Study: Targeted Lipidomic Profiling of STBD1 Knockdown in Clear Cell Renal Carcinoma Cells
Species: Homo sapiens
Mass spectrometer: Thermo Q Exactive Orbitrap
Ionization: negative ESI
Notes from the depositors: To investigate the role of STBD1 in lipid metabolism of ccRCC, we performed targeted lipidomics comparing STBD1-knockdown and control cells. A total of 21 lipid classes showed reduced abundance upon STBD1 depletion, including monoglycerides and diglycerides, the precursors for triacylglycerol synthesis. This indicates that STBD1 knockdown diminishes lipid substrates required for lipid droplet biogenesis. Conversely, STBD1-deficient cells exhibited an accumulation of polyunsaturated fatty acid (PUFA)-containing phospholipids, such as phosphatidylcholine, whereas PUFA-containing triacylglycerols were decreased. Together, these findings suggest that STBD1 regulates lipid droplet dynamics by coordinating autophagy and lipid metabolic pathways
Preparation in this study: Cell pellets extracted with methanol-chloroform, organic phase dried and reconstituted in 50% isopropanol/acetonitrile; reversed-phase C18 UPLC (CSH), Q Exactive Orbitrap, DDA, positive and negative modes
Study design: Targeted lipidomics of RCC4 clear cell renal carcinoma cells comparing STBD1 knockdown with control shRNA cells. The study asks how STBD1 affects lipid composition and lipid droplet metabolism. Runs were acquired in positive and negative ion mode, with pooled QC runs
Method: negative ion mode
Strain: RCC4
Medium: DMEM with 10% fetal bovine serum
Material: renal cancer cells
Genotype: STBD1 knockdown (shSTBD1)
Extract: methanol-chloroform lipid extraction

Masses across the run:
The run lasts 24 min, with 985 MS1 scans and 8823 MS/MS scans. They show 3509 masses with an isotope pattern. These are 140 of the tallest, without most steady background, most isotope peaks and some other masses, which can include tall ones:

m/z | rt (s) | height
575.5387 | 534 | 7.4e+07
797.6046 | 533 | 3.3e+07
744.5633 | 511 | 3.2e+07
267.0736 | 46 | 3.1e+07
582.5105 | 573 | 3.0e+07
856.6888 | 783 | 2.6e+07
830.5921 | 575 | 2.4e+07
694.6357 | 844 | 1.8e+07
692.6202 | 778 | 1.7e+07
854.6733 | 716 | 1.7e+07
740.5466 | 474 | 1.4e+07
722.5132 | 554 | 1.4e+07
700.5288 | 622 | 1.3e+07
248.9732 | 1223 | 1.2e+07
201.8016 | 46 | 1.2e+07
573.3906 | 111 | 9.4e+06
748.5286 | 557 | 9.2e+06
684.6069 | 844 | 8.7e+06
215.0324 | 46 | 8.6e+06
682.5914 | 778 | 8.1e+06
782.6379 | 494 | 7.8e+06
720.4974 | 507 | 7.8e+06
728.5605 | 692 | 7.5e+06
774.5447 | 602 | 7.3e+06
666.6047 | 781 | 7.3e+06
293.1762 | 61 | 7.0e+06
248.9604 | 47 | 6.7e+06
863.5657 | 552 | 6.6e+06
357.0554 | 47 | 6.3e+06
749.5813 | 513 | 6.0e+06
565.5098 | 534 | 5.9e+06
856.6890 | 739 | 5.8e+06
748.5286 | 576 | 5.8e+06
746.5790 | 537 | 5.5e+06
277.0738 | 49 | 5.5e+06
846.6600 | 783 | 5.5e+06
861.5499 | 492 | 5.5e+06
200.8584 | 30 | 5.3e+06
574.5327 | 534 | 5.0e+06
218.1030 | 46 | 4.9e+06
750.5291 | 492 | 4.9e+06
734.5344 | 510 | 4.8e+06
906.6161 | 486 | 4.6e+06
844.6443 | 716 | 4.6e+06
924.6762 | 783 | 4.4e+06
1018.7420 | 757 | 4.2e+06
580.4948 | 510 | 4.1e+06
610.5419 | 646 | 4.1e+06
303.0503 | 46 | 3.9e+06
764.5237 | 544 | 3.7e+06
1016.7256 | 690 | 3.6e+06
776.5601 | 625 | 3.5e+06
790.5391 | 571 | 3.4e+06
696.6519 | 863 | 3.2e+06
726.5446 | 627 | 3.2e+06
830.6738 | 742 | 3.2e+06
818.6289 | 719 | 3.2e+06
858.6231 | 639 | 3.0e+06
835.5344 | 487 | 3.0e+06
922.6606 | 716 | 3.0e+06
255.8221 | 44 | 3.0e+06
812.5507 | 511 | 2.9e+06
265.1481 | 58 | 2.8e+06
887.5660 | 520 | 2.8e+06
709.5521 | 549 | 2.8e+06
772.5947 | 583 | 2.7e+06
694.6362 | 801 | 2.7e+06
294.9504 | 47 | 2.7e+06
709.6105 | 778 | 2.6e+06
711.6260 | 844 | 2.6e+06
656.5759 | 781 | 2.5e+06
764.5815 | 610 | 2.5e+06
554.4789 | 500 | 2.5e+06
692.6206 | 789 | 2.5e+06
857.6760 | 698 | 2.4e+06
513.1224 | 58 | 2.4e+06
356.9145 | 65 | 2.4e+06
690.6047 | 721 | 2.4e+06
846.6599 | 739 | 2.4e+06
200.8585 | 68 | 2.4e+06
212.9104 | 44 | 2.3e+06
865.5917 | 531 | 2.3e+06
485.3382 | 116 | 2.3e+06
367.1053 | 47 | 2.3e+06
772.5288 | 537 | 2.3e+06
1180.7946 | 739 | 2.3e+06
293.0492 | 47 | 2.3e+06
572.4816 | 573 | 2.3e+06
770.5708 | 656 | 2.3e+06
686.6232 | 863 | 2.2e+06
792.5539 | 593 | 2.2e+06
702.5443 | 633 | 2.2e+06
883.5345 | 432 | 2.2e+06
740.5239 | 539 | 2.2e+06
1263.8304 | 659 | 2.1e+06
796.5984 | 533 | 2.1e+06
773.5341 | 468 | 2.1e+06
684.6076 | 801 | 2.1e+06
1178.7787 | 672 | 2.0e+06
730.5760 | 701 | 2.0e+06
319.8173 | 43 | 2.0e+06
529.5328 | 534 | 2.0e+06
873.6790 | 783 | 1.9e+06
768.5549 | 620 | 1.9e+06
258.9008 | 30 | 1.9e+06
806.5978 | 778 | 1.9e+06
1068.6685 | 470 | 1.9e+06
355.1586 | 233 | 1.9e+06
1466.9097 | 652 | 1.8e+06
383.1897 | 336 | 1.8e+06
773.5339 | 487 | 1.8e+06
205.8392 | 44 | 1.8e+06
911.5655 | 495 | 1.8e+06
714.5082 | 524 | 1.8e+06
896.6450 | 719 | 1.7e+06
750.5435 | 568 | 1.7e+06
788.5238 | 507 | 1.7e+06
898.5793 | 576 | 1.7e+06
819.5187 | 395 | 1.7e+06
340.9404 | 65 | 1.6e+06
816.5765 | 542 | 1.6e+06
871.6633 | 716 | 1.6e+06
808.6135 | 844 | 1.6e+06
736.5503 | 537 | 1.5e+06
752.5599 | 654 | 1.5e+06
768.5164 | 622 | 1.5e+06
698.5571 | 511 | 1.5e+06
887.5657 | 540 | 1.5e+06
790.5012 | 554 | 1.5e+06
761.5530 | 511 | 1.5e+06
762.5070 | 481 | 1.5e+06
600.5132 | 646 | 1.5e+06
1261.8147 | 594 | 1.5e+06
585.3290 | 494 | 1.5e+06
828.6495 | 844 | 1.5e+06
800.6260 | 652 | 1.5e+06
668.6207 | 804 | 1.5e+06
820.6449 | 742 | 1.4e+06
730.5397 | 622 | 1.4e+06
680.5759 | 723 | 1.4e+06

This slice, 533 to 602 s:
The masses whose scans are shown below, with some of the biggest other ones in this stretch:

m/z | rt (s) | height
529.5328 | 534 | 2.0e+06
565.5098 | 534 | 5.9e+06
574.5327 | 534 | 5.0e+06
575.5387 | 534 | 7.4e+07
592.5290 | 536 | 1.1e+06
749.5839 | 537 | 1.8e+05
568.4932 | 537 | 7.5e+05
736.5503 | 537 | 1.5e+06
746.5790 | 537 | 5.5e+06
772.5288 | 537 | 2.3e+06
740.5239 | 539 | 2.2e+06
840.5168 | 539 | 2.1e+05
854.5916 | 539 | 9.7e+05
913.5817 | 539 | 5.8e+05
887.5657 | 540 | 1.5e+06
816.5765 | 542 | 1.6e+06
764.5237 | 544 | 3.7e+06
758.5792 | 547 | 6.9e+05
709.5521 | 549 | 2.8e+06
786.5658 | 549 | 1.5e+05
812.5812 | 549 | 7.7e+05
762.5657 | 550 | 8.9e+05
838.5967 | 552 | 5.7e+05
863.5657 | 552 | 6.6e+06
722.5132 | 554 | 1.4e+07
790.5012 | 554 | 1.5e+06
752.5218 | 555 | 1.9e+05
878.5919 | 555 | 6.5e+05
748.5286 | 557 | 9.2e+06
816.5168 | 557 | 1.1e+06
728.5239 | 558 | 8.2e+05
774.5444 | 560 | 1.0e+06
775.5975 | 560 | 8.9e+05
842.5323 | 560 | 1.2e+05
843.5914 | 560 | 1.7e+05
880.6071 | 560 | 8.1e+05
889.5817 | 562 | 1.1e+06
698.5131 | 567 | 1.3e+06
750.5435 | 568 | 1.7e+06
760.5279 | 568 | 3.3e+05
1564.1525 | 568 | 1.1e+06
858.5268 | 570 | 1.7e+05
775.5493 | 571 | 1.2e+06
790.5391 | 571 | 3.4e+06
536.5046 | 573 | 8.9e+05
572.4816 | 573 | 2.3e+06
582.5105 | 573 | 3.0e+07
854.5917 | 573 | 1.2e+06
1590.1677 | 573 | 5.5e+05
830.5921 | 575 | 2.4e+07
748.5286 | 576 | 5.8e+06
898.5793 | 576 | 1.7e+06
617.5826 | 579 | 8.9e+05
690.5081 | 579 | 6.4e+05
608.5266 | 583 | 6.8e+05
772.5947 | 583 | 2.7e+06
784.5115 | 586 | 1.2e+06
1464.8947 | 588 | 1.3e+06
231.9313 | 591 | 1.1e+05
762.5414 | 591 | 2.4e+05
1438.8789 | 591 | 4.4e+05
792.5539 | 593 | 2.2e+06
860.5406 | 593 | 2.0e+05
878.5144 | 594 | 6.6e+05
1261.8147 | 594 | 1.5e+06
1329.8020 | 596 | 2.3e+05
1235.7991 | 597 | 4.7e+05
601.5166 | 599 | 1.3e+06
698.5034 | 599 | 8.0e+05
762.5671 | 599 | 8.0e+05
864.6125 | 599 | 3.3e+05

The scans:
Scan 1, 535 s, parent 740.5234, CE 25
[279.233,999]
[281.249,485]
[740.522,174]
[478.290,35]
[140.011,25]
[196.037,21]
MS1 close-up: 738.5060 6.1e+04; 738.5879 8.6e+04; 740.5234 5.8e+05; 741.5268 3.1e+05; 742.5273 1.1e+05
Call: Fragments are those of a phosphatidylethanolamine. Mass fits PE 18:1_18:2, C41H76NO8P, as [M-H]-.
Fragment ions: 279.233 = C18H31O2- | 281.249 = C18H33O2- | 740.522 = C41H75NO8P- (precursor)

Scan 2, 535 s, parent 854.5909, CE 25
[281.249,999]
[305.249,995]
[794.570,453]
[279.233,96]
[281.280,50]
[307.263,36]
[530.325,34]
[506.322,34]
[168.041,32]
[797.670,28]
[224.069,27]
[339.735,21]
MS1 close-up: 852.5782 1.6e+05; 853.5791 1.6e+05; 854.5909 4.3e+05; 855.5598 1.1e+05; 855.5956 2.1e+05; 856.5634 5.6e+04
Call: Fragments are those of a phosphatidylcholine. Mass fits PC 18:1_20:3, C46H84NO8P, as [M+HCOO]-.
Fragment ions: 279.233 = C18H31O2- | 281.249 = C18H33O2- | 305.249 = C20H33O2- | 794.570 = C45H81NO8P- (loss of C2H4O2)

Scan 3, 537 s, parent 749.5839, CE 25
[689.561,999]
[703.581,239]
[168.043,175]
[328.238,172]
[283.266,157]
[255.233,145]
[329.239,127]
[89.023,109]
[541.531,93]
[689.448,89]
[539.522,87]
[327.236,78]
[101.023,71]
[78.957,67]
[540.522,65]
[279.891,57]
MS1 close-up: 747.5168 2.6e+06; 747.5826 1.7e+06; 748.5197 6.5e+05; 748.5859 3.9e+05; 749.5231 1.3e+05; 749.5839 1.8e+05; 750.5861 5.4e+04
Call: [M+HCOO]- of SM 34:0;O2, C39H81N2O6P (rule-based lipid annotation).
Fragment ions: 168.043 = C4H11NO4P- | 255.233 = C16H31O2- | 541.531 = C33H69N2O3- | 689.561 = C38H78N2O6P- (loss of C2H4O2)

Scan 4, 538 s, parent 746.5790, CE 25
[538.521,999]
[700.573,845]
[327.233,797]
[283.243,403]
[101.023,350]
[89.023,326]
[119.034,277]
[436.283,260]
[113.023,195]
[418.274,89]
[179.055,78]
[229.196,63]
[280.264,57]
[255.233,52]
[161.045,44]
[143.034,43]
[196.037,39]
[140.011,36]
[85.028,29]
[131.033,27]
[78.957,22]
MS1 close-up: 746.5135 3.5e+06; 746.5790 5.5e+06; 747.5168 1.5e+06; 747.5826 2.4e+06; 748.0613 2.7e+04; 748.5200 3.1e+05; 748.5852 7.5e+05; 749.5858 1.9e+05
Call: Composition C41H80NO10-; not identified further. Confidence 0.98.
Fragment ions: 143.034 = C6H7O4- | 161.045 = C6H9O5- | 179.055 = C6H11O6- | 229.196 = C17H25- | 255.233 = C16H31O2- | 280.264 = C18H34NO- | 283.243 = C21H31- | 327.233 = C22H31O2- | 538.521 = C34H68NO3- | 700.573 = C40H78NO8- (loss of CH2O2)

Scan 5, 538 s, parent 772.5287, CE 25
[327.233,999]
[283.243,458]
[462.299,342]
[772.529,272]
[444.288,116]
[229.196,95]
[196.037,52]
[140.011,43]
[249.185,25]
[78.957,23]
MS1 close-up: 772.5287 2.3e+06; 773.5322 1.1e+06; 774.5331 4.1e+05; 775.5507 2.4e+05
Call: Composition C45H75NO7P-; not identified further. Confidence 1.00. Likely class: Glycerophospholipids.
Fragment ions: 140.011 = C2H7NO4P- | 196.037 = C5H11NO5P- | 229.196 = C17H25- | 283.243 = C21H31- | 327.233 = C22H31O2- | 444.288 = C23H43NO5P- | 462.299 = C23H45NO6P- | 772.529 = C45H75NO7P- (precursor)

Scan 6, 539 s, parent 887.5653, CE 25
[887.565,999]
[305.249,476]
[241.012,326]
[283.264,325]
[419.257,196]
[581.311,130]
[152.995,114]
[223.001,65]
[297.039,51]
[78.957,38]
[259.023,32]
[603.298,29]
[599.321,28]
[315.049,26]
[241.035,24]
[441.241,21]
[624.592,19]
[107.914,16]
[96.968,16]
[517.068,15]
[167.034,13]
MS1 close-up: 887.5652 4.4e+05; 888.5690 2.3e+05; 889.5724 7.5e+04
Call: The fragments point to phosphatidylinositol: PI 18:0_20:3, C47H85O13P, [M-H]-.
Fragment ions: 152.995 = C3H6O5P- | 223.001 = C6H8O7P- | 241.012 = C6H10O8P- | 241.035 = C10H9O7- | 259.023 = C6H12O9P- | 283.264 = C18H35O2- | 297.039 = C9H14O9P- | 305.249 = C20H33O2- | 315.049 = C9H16O10P- | 419.257 = C21H40O6P- | 441.241 = C23H38O6P- | 599.321 = C27H52O12P- | 887.565 = C47H84O13P- (precursor)

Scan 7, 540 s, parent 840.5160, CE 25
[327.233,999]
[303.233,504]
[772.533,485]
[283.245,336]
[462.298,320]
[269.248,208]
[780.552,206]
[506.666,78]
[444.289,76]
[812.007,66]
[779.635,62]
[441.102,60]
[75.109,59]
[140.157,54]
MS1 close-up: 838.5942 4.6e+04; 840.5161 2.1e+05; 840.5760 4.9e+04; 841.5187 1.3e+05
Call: [M-H+HCOONa]- of PE O-40:8, C45H76NO7P. Another ion of the same compound would help confirm this. Confidence 0.92.
Fragment ions: 269.248 = C17H33O2- | 303.233 = C20H31O2- | 327.233 = C22H31O2-

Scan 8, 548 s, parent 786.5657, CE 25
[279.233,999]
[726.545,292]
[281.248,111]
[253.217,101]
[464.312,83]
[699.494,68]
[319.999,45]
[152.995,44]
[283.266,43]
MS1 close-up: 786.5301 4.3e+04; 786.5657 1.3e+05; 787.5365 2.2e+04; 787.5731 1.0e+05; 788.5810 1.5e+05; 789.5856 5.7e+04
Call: C43H81NO9P-; most likely C42H80NO7P as [M+HCOO]-. No structure assigned. Confidence 0.96.
Fragment ions: 253.217 = C16H29O2- | 279.233 = C18H31O2- | 281.248 = C18H33O2- | 726.545 = C41H77NO7P- (loss of C2H4O2)

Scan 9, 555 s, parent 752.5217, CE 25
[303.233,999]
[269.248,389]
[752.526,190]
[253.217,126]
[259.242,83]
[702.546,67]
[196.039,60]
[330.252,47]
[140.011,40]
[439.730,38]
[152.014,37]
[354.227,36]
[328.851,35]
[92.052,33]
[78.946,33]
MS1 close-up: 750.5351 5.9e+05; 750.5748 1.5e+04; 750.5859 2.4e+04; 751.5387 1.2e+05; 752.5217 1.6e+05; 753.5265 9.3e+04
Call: [M-H]- of PE 17:0_20:4, C42H76NO8P (rule-based lipid annotation). Double-bond positions are not determined.
Fragment ions: 140.011 = C2H7NO4P- | 196.039 = C5H11NO5P- | 253.217 = C16H29O2- | 259.242 = C19H31- | 269.248 = C17H33O2- | 303.233 = C20H31O2- | 752.526 = C42H75NO8P- (precursor)

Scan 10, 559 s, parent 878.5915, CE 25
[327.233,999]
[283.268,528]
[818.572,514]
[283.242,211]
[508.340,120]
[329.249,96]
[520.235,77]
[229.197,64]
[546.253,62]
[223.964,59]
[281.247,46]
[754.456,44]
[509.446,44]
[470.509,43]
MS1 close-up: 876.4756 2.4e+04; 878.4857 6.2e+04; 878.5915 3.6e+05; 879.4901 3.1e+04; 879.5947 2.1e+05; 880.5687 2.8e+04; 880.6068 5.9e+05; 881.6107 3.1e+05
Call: Composition C49H85NO10P-; not identified further. Confidence 1.00.
Fragment ions: 229.197 = C17H25- | 327.233 = C22H31O2- | 329.249 = C22H33O2- | 508.340 = C25H51NO7P- | 818.572 = C47H81NO8P- (loss of C2H4O2)

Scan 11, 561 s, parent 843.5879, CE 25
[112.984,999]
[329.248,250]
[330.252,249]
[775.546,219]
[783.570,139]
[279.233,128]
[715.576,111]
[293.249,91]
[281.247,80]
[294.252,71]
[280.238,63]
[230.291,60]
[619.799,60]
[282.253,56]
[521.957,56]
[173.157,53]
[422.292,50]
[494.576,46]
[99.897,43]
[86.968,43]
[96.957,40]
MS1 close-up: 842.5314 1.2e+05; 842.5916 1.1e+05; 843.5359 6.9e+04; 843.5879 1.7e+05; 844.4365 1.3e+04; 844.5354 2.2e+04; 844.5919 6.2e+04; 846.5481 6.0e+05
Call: Best ion formula, uncertain: C43H85N2NaO10P-. Another ion of the same compound would help confirm this.

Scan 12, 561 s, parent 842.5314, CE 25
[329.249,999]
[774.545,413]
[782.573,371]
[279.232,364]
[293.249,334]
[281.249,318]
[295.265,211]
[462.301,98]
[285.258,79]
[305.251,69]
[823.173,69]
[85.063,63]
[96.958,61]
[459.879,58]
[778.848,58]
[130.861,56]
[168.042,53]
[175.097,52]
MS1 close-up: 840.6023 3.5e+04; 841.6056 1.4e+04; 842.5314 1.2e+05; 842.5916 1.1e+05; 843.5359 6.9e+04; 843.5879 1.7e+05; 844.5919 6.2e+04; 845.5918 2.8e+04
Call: A weak lead: PE O-40:7, C45H78NO7P, [M-H+HCOONa]-. Another ion of the same compound would help confirm this. Confidence 0.52.
Fragment ions: 175.097 = C8H15O4- | 279.232 = C18H31O2- | 281.249 = C18H33O2- | 285.258 = C21H33- | 293.249 = C19H33O2- | 295.265 = C19H35O2- | 329.249 = C22H33O2- | 462.301 = C30H40NO3- | 774.545 = C45H77NO7P- (loss of CHNaO2)

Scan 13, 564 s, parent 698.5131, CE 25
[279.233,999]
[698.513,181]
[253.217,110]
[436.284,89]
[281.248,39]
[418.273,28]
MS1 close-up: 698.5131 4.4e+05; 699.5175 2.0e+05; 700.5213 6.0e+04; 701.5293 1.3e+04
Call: Composition C39H73NO7P-; not identified further. Confidence 1.00. Likely class: Glycerophospholipids.
Fragment ions: 253.217 = C16H29O2- | 279.233 = C18H31O2- | 436.284 = C21H43NO6P- | 698.513 = C39H73NO7P- (precursor)

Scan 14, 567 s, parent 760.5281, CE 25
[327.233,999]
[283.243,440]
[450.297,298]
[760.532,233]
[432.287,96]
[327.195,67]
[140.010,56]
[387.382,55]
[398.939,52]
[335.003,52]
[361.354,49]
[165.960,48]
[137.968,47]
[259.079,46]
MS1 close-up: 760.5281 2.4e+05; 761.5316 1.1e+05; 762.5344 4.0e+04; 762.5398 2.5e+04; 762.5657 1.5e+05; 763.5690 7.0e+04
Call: C44H75NO7P-; most likely C44H76NO7P as [M-H]-. No structure assigned. Confidence 0.95. Likely class: Glycerophospholipids.
Fragment ions: 283.243 = C21H31- | 327.195 = C14H32O6P- | 327.233 = C22H31O2- | 760.532 = C44H75NO7P- (precursor)

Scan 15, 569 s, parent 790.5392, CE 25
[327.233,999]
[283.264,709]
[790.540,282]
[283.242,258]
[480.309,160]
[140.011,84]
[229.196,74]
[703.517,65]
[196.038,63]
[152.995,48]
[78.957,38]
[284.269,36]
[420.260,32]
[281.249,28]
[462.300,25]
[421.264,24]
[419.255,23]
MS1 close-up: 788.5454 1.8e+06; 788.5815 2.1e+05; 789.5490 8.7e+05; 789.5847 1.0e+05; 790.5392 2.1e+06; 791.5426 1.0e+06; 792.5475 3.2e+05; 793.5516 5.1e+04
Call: Lipid: PE 18:0_22:6 (C45H78NO8P, [M-H]-).
Fragment ions: 140.011 = C2H7NO4P- | 152.995 = C3H6O5P- | 196.038 = C5H11NO5P- | 229.196 = C17H25- | 283.264 = C18H35O2- | 327.233 = C22H31O2- | 480.309 = C23H47NO7P- | 790.540 = C45H77NO8P- (precursor)

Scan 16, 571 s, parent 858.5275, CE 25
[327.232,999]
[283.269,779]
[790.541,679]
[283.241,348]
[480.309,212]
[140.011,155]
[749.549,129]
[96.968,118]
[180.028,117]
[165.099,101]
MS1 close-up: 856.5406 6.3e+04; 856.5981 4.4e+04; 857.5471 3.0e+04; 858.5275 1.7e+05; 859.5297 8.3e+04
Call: Elutes with scan 15, and together they fit one molecule, C45H78NO8P, as [M-H]- there and [M-H+HCOONa]- here. [M-H+HCOONa]- of PE 40:6, C45H78NO8P. Another ion of the same compound would help confirm this. Confidence 0.90.
Fragment ions: 180.028 = C6H7NNaO4- | 327.232 = C22H31O2- | 749.549 = C44H78O7P- (loss of C2NNaO3) | 790.541 = C45H77NO8P- (loss of CHNaO2)

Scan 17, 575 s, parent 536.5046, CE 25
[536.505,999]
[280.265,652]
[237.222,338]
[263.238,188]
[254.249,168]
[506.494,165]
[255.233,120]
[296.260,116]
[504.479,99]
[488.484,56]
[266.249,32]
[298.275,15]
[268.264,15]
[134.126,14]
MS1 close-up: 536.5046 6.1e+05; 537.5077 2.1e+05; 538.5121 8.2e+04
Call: C34H67NO3, seen as [M-H]-: Cer 34:1;O2. (ceramide).
Fragment ions: 237.222 = C16H29O- | 254.249 = C16H32NO- | 255.233 = C16H31O2- | 263.238 = C18H31O- | 280.265 = C18H34NO- | 296.260 = C18H34NO2- | 488.484 = C33H62NO- (loss of CH4O2) | 504.479 = C33H62NO2- (loss of CH4O) | 506.494 = C33H64NO2- (loss of CH2O) | 536.505 = C34H66NO3- (precursor)

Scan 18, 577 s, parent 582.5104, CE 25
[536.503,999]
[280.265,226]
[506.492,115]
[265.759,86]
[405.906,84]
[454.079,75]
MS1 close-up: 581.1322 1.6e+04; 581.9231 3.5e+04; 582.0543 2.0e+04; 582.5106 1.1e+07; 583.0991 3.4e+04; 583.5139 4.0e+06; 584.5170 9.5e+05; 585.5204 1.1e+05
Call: Appears at about the same time as scan 17, and together they fit one molecule, C34H67NO3, as [M-H]- there and [M+HCOO]- here. That would make the ion C35H68NO5-.
Fragment ions: 280.265 = C18H34NO- | 536.503 = C34H66NO3- (loss of CH2O2)

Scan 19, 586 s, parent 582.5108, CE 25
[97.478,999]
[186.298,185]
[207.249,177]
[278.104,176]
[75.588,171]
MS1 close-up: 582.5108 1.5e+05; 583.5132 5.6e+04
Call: Comes out with scan 17, and the two masses fit one molecule, C34H67NO3, as [M-H]- there and [M+HCOO]- here. That would make the ion C35H68NO5-.

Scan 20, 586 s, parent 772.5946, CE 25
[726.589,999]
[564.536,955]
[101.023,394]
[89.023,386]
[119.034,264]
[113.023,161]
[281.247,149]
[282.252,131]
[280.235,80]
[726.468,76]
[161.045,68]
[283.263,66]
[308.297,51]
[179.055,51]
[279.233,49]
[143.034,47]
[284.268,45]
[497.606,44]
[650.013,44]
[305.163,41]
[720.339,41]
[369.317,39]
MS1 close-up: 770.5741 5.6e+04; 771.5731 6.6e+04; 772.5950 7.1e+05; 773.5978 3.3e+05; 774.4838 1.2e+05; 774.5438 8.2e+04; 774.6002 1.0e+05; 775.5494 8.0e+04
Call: Composition C43H82NO10-; not identified further. Confidence 0.96.
Fragment ions: 143.034 = C6H7O4- | 161.045 = C6H9O5- | 179.055 = C6H11O6- | 279.233 = C18H31O2- | 308.297 = C20H38NO- | 564.536 = C36H70NO3- | 726.589 = C42H80NO8- (loss of CH2O2)

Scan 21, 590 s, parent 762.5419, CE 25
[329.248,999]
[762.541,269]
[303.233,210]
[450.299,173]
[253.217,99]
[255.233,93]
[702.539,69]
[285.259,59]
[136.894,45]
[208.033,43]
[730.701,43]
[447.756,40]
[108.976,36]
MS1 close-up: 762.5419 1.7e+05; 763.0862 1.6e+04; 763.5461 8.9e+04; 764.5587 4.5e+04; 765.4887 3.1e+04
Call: Best ion formula, uncertain: C44H77NO7P-. Confidence 0.66.
Fragment ions: 253.217 = C16H29O2- | 255.233 = C16H31O2- | 285.259 = C21H33- | 303.233 = C20H31O2- | 329.248 = C22H33O2- | 450.299 = C22H45NO6P- | 762.541 = C44H77NO7P- (precursor)

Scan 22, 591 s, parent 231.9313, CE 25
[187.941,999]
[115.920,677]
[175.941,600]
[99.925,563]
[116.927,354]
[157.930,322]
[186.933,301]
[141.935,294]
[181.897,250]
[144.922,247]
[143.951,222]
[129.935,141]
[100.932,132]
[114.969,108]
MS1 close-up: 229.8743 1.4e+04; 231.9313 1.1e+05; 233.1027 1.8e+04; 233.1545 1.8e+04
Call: Likely inorganic or metal-containing ion. Confidence 0.80.

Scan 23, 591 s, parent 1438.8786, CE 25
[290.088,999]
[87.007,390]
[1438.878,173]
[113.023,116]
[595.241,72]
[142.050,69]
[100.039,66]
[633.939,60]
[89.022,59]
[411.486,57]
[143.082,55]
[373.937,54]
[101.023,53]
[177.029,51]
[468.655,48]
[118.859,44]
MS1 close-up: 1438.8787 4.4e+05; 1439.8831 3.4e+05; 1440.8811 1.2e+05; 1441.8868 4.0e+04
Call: Tentatively GM2 d20:1/20:0, CCCCCCCCCCCCCCCC=CC(O)C(COC1OC(CO)C(OC2OC(CO)C(OC3OC(CO)C(O)C(O)C3NC(C)=O)C(OC3(C(=O)O)CC(O)C(NC(C)=O)C(C(O)C(O)CO)O3)C2O)C(O)C1O)NC(=O)CCCCCCCCCCCCCCCCCCC or a related isomer (C71H129N3O26, [M-H]-). Confidence 0.52.
Fragment ions: 113.023 = C3H3N3O2-• | 143.082 = C6H11N2O2- | 290.088 = C11H16NO8- | 1438.878 = C71H128N3O26- (precursor)

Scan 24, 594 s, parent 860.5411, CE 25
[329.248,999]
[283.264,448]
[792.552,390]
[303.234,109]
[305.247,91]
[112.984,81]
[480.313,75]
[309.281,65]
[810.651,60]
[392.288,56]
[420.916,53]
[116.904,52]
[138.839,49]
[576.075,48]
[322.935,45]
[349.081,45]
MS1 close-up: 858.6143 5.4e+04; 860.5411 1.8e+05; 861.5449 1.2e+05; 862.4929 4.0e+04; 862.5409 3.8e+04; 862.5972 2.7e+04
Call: Probably PE 40:5, C45H80NO8P, as [M-H+HCOONa]-. Another ion of the same compound would help confirm this. Confidence 0.76.
Fragment ions: 283.264 = C18H35O2- | 305.247 = C18H34NaO2- | 329.248 = C22H33O2-

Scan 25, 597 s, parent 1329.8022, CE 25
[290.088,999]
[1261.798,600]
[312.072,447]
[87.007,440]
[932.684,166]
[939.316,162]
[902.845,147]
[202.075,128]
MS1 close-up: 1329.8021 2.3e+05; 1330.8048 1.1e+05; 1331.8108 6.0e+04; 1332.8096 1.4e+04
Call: Tentatively CCCCCCCCCC=CCCCCCCCCCCCCC(=O)NC(COC1OC(CO)C(OC2OC(CO)C(O)C(OC3(C(=O)O)CC(O)C(NC(C)=O)C(C(O)C(O)CO)O3)C2O)C(O)C1O)C(O)C=CCCCCCCCCCCCCC or a related isomer (C65H118N2O21, [M-H+HCOONa]-). Confidence 0.51. Likely class: Sphingolipids. Another ion of the same compound would help confirm this.
Fragment ions: 87.007 = CH4NaO3- | 202.075 = C11H10N2O2-• | 290.088 = C11H16NO8- | 312.072 = C13H14NO8- | 932.684 = C54H94NO11- | 1261.798 = C64H118NaO22- (loss of C2N2O)

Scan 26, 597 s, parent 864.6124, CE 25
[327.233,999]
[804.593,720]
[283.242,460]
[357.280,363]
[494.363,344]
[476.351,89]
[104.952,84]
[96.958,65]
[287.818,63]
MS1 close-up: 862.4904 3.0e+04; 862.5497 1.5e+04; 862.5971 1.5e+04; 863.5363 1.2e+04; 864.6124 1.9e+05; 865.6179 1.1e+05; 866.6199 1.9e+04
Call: Probably PC O-40:6, C48H86NO7P, as [M+HCOO]-. Confidence 0.71.
Fragment ions: 327.233 = C22H31O2- | 357.280 = C24H37O2- | 476.351 = C25H51NO5P- | 494.363 = C32H48NO3- | 804.593 = C47H83NO7P- (loss of C2H4O2)

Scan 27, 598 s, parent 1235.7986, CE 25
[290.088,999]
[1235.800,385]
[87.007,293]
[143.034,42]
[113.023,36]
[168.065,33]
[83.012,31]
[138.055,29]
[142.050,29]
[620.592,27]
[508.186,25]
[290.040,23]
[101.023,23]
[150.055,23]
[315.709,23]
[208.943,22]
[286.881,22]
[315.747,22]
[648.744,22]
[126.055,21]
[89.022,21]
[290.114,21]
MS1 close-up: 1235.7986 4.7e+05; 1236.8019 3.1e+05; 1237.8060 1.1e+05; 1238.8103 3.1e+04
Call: Best ion formula, uncertain: C63H115N2O21-. This scan alone may not settle the call. Confidence 0.70.
Fragment ions: 290.088 = C11H16NO8- | 1235.800 = C63H115N2O21- (precursor)
Chance of each structure for C63H116N2O21 [M-H]-: GM3 d18:1/22:0, CCCCCCCCCCCCCC=CC(O)C(COC1OC(CO)C(OC2OC(CO)C(O)C(OC3(C(=O)O)CC(O)C(NC(C)=O)C(C(O)C(O)CO)O3)C2O)C(O)C1O)NC(=O)CCCCCCCCCCCCCCCCCCCCC: 0.24 | GM3 d20:1/20:0, CCCCCCCCCCCCCCCC=CC(O)C(COC1OC(CO)C(OC2OC(CO)C(O)C(OC3(C(=O)O)CC(O)C(NC(C)=O)C(C(O)C(O)CO)O3)C2O)C(O)C1O)NC(=O)CCCCCCCCCCCCCCCCCCC: 0.07 | GM3 d18:0/22:1, CCCCCCCCC=CCCCCCCCCCCCC(=O)NC(COC1OC(CO)C(OC2OC(CO)C(O)C(OC3(C(=O)O)CC(O)C(NC(C)=O)C(C(O)C(O)CO)O3)C2O)C(O)C1O)C(O)CCCCCCCCCCCCCCC: 0.05 | GM3 d20:0/20:1, CCCCCCCCC=CCCCCCCCCCC(=O)NC(COC1OC(CO)C(OC2OC(CO)C(O)C(OC3(C(=O)O)CC(O)C(NC(C)=O)C(C(O)C(O)CO)O3)C2O)C(O)C1O)C(O)CCCCCCCCCCCCCCCCC: 0.04 | something else: 0.60

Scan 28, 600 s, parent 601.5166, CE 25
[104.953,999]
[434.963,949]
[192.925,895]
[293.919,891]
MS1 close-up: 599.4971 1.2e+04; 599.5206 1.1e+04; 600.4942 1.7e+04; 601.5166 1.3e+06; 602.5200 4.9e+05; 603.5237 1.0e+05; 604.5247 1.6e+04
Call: Likely inorganic or metal-containing ion. Confidence 0.65.

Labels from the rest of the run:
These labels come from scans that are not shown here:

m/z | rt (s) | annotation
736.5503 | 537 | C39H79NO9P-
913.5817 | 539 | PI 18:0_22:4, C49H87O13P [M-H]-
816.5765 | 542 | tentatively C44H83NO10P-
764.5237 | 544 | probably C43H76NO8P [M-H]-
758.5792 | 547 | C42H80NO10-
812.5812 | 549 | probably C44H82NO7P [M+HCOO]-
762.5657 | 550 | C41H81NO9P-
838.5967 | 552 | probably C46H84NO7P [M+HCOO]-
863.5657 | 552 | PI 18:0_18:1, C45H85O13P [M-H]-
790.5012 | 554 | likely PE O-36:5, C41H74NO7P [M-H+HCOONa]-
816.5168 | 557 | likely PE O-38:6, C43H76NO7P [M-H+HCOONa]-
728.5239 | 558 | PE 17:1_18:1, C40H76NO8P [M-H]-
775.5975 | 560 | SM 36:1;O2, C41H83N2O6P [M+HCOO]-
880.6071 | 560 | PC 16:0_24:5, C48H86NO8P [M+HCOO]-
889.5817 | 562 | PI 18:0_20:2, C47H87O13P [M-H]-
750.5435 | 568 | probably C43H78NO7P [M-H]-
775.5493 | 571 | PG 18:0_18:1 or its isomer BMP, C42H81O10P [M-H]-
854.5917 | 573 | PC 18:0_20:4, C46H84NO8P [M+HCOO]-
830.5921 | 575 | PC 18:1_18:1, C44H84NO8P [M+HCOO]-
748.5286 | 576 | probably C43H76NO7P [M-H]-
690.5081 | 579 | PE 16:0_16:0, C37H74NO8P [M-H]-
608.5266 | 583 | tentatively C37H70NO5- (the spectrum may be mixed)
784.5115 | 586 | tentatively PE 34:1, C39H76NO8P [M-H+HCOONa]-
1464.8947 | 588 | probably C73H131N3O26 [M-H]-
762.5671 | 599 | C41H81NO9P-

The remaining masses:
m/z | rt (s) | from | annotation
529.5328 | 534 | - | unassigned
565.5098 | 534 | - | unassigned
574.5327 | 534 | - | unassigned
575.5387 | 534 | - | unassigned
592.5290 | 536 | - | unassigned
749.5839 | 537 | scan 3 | SM 34:0;O2, C39H81N2O6P [M+HCOO]-
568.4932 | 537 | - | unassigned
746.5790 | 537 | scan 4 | C41H80NO10-
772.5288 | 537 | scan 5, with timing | probably [M-H]- of the molecule that gives 840.5168 (likely PE O-40:8)
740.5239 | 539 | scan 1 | PE 18:1_18:2, C41H76NO8P [M-H]-
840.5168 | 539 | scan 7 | likely PE O-40:8, C45H76NO7P [M-H+HCOONa]-
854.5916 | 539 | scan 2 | PC 18:1_20:3, C46H84NO8P [M+HCOO]-
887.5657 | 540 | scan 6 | PI 18:0_20:3, C47H85O13P [M-H]-
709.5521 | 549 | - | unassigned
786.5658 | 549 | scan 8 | probably C42H80NO7P [M+HCOO]-
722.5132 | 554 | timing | probably [M-H]- of the molecule that gives 790.5012 (likely PE O-36:5)
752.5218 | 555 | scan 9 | PE 17:0_20:4, C42H76NO8P [M-H]-
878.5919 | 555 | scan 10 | C49H85NO10P-
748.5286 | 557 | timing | probably [M-H]- of the molecule that gives 816.5168 (likely PE O-38:6)
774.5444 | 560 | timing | probably [M-H]- of the molecule that gives 842.5323 (tentatively PE O-40:7)
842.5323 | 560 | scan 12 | tentatively PE O-40:7, C45H78NO7P [M-H+HCOONa]-
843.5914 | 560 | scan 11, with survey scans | probably an isotope peak of 842.5917, and not the ion that its scan alone suggests
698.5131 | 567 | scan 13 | C39H73NO7P-
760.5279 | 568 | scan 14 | probably C44H76NO7P [M-H]-
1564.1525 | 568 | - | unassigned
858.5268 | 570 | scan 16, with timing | probably [M-H+HCOONa]- of the molecule that gives 790.5391 (PE 18:0_22:6)
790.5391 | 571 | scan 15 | PE 18:0_22:6, C45H78NO8P [M-H]-
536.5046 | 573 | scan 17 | putatively Cer 34:1;O2, C34H67NO3 [M-H]-
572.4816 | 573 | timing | probably [M+Cl]- of the molecule that gives 536.5046 (putatively Cer 34:1;O2)
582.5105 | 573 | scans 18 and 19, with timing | probably [M+HCOO]- of the molecule that gives 536.5046 (putatively Cer 34:1;O2)
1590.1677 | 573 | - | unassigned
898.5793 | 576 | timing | probably [M+HCOO+HCOONa]- of the molecule that gives 830.5921 (PC 18:1_18:1)
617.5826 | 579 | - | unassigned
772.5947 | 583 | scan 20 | C43H82NO10-
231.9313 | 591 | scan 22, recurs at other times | probably an inorganic or metal-containing ion (perhaps background, or a peak's tail)
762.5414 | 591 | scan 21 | tentatively C44H77NO7P-
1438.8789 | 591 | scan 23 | tentatively GM2 d20:1/20:0 or an isomer, C71H129N3O26 [M-H]-
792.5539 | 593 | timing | probably [M-H]- of the molecule that gives 860.5406 (likely PE 40:5)
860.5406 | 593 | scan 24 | likely PE 40:5, C45H80NO8P [M-H+HCOONa]-
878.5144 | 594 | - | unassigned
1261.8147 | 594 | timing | probably [M-H]- of the molecule that gives 1329.8020 (C65H118N2O21)
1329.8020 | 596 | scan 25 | tentatively CCCCCCCCCC=CCCCCCCCCCCCCC(=O)NC(COC1OC(CO)C(OC2OC(CO)C(O)C(OC3(C(=O)O)CC(O)C(NC(C)=O)C(C(O)C(O)CO)O3)C2O)C(O)C1O)C(O)C=CCCCCCCCCCCCCC or an isomer, C65H118N2O21 [M-H+HCOONa]-
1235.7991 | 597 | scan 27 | tentatively C63H115N2O21-
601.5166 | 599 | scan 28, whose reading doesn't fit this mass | unassigned
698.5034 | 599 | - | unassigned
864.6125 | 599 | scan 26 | likely PC O-40:6, C48H86NO7P [M+HCOO]-

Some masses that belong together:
- At 539 s, 2 masses probably come from one molecule, likely PE O-40:8 (C45H76NO7P): 840.5168 [M-H+HCOONa]- and 772.5288 [M-H]-.
- At 554 s, 2 masses probably come from one molecule, likely PE O-36:5 (C41H74NO7P): 790.5012 [M-H+HCOONa]- and 722.5132 [M-H]-.
- At 557 s, 2 masses probably come from one molecule, likely PE O-38:6 (C43H76NO7P): 816.5168 [M-H+HCOONa]- and 748.5286 [M-H]-.
- At 560 s, 2 masses probably come from one molecule, tentatively PE O-40:7 (C45H78NO7P): 842.5323 [M-H+HCOONa]- and 774.5444 [M-H]-.
- At 571 s, 2 masses probably come from one molecule, PE 18:0_22:6 (C45H78NO8P): 790.5391 [M-H]- and 858.5268 [M-H+HCOONa]-.
- At 573 s, 3 masses probably come from one molecule, putatively Cer 34:1;O2 (C34H67NO3): 536.5046 [M-H]-, 582.5105 [M+HCOO]- and 572.4816 [M+Cl]-.
- At 575 s, 2 masses probably come from one molecule, PC 18:1_18:1 (C44H84NO8P): 830.5921 [M+HCOO]- and 898.5793 [M+HCOO+HCOONa]-.
- At 593 s, 2 masses probably come from one molecule, likely PE 40:5 (C45H80NO8P): 860.5406 [M-H+HCOONa]- and 792.5539 [M-H]-.
- At 596 s, 2 masses probably come from one molecule, tentatively CCCCCCCCCC=CCCCCCCCCCCCCC(=O)NC(COC1OC(CO)C(OC2OC(CO)C(O)C(OC3(C(=O)O)CC(O)C(NC(C)=O)C(C(O)C(O)CO)O3)C2O)C(O)C1O)C(O)C=CCCCCCCCCCCCCC or an isomer (C65H118N2O21): 1329.8020 [M-H+HCOONa]- and 1261.8147 [M-H]-.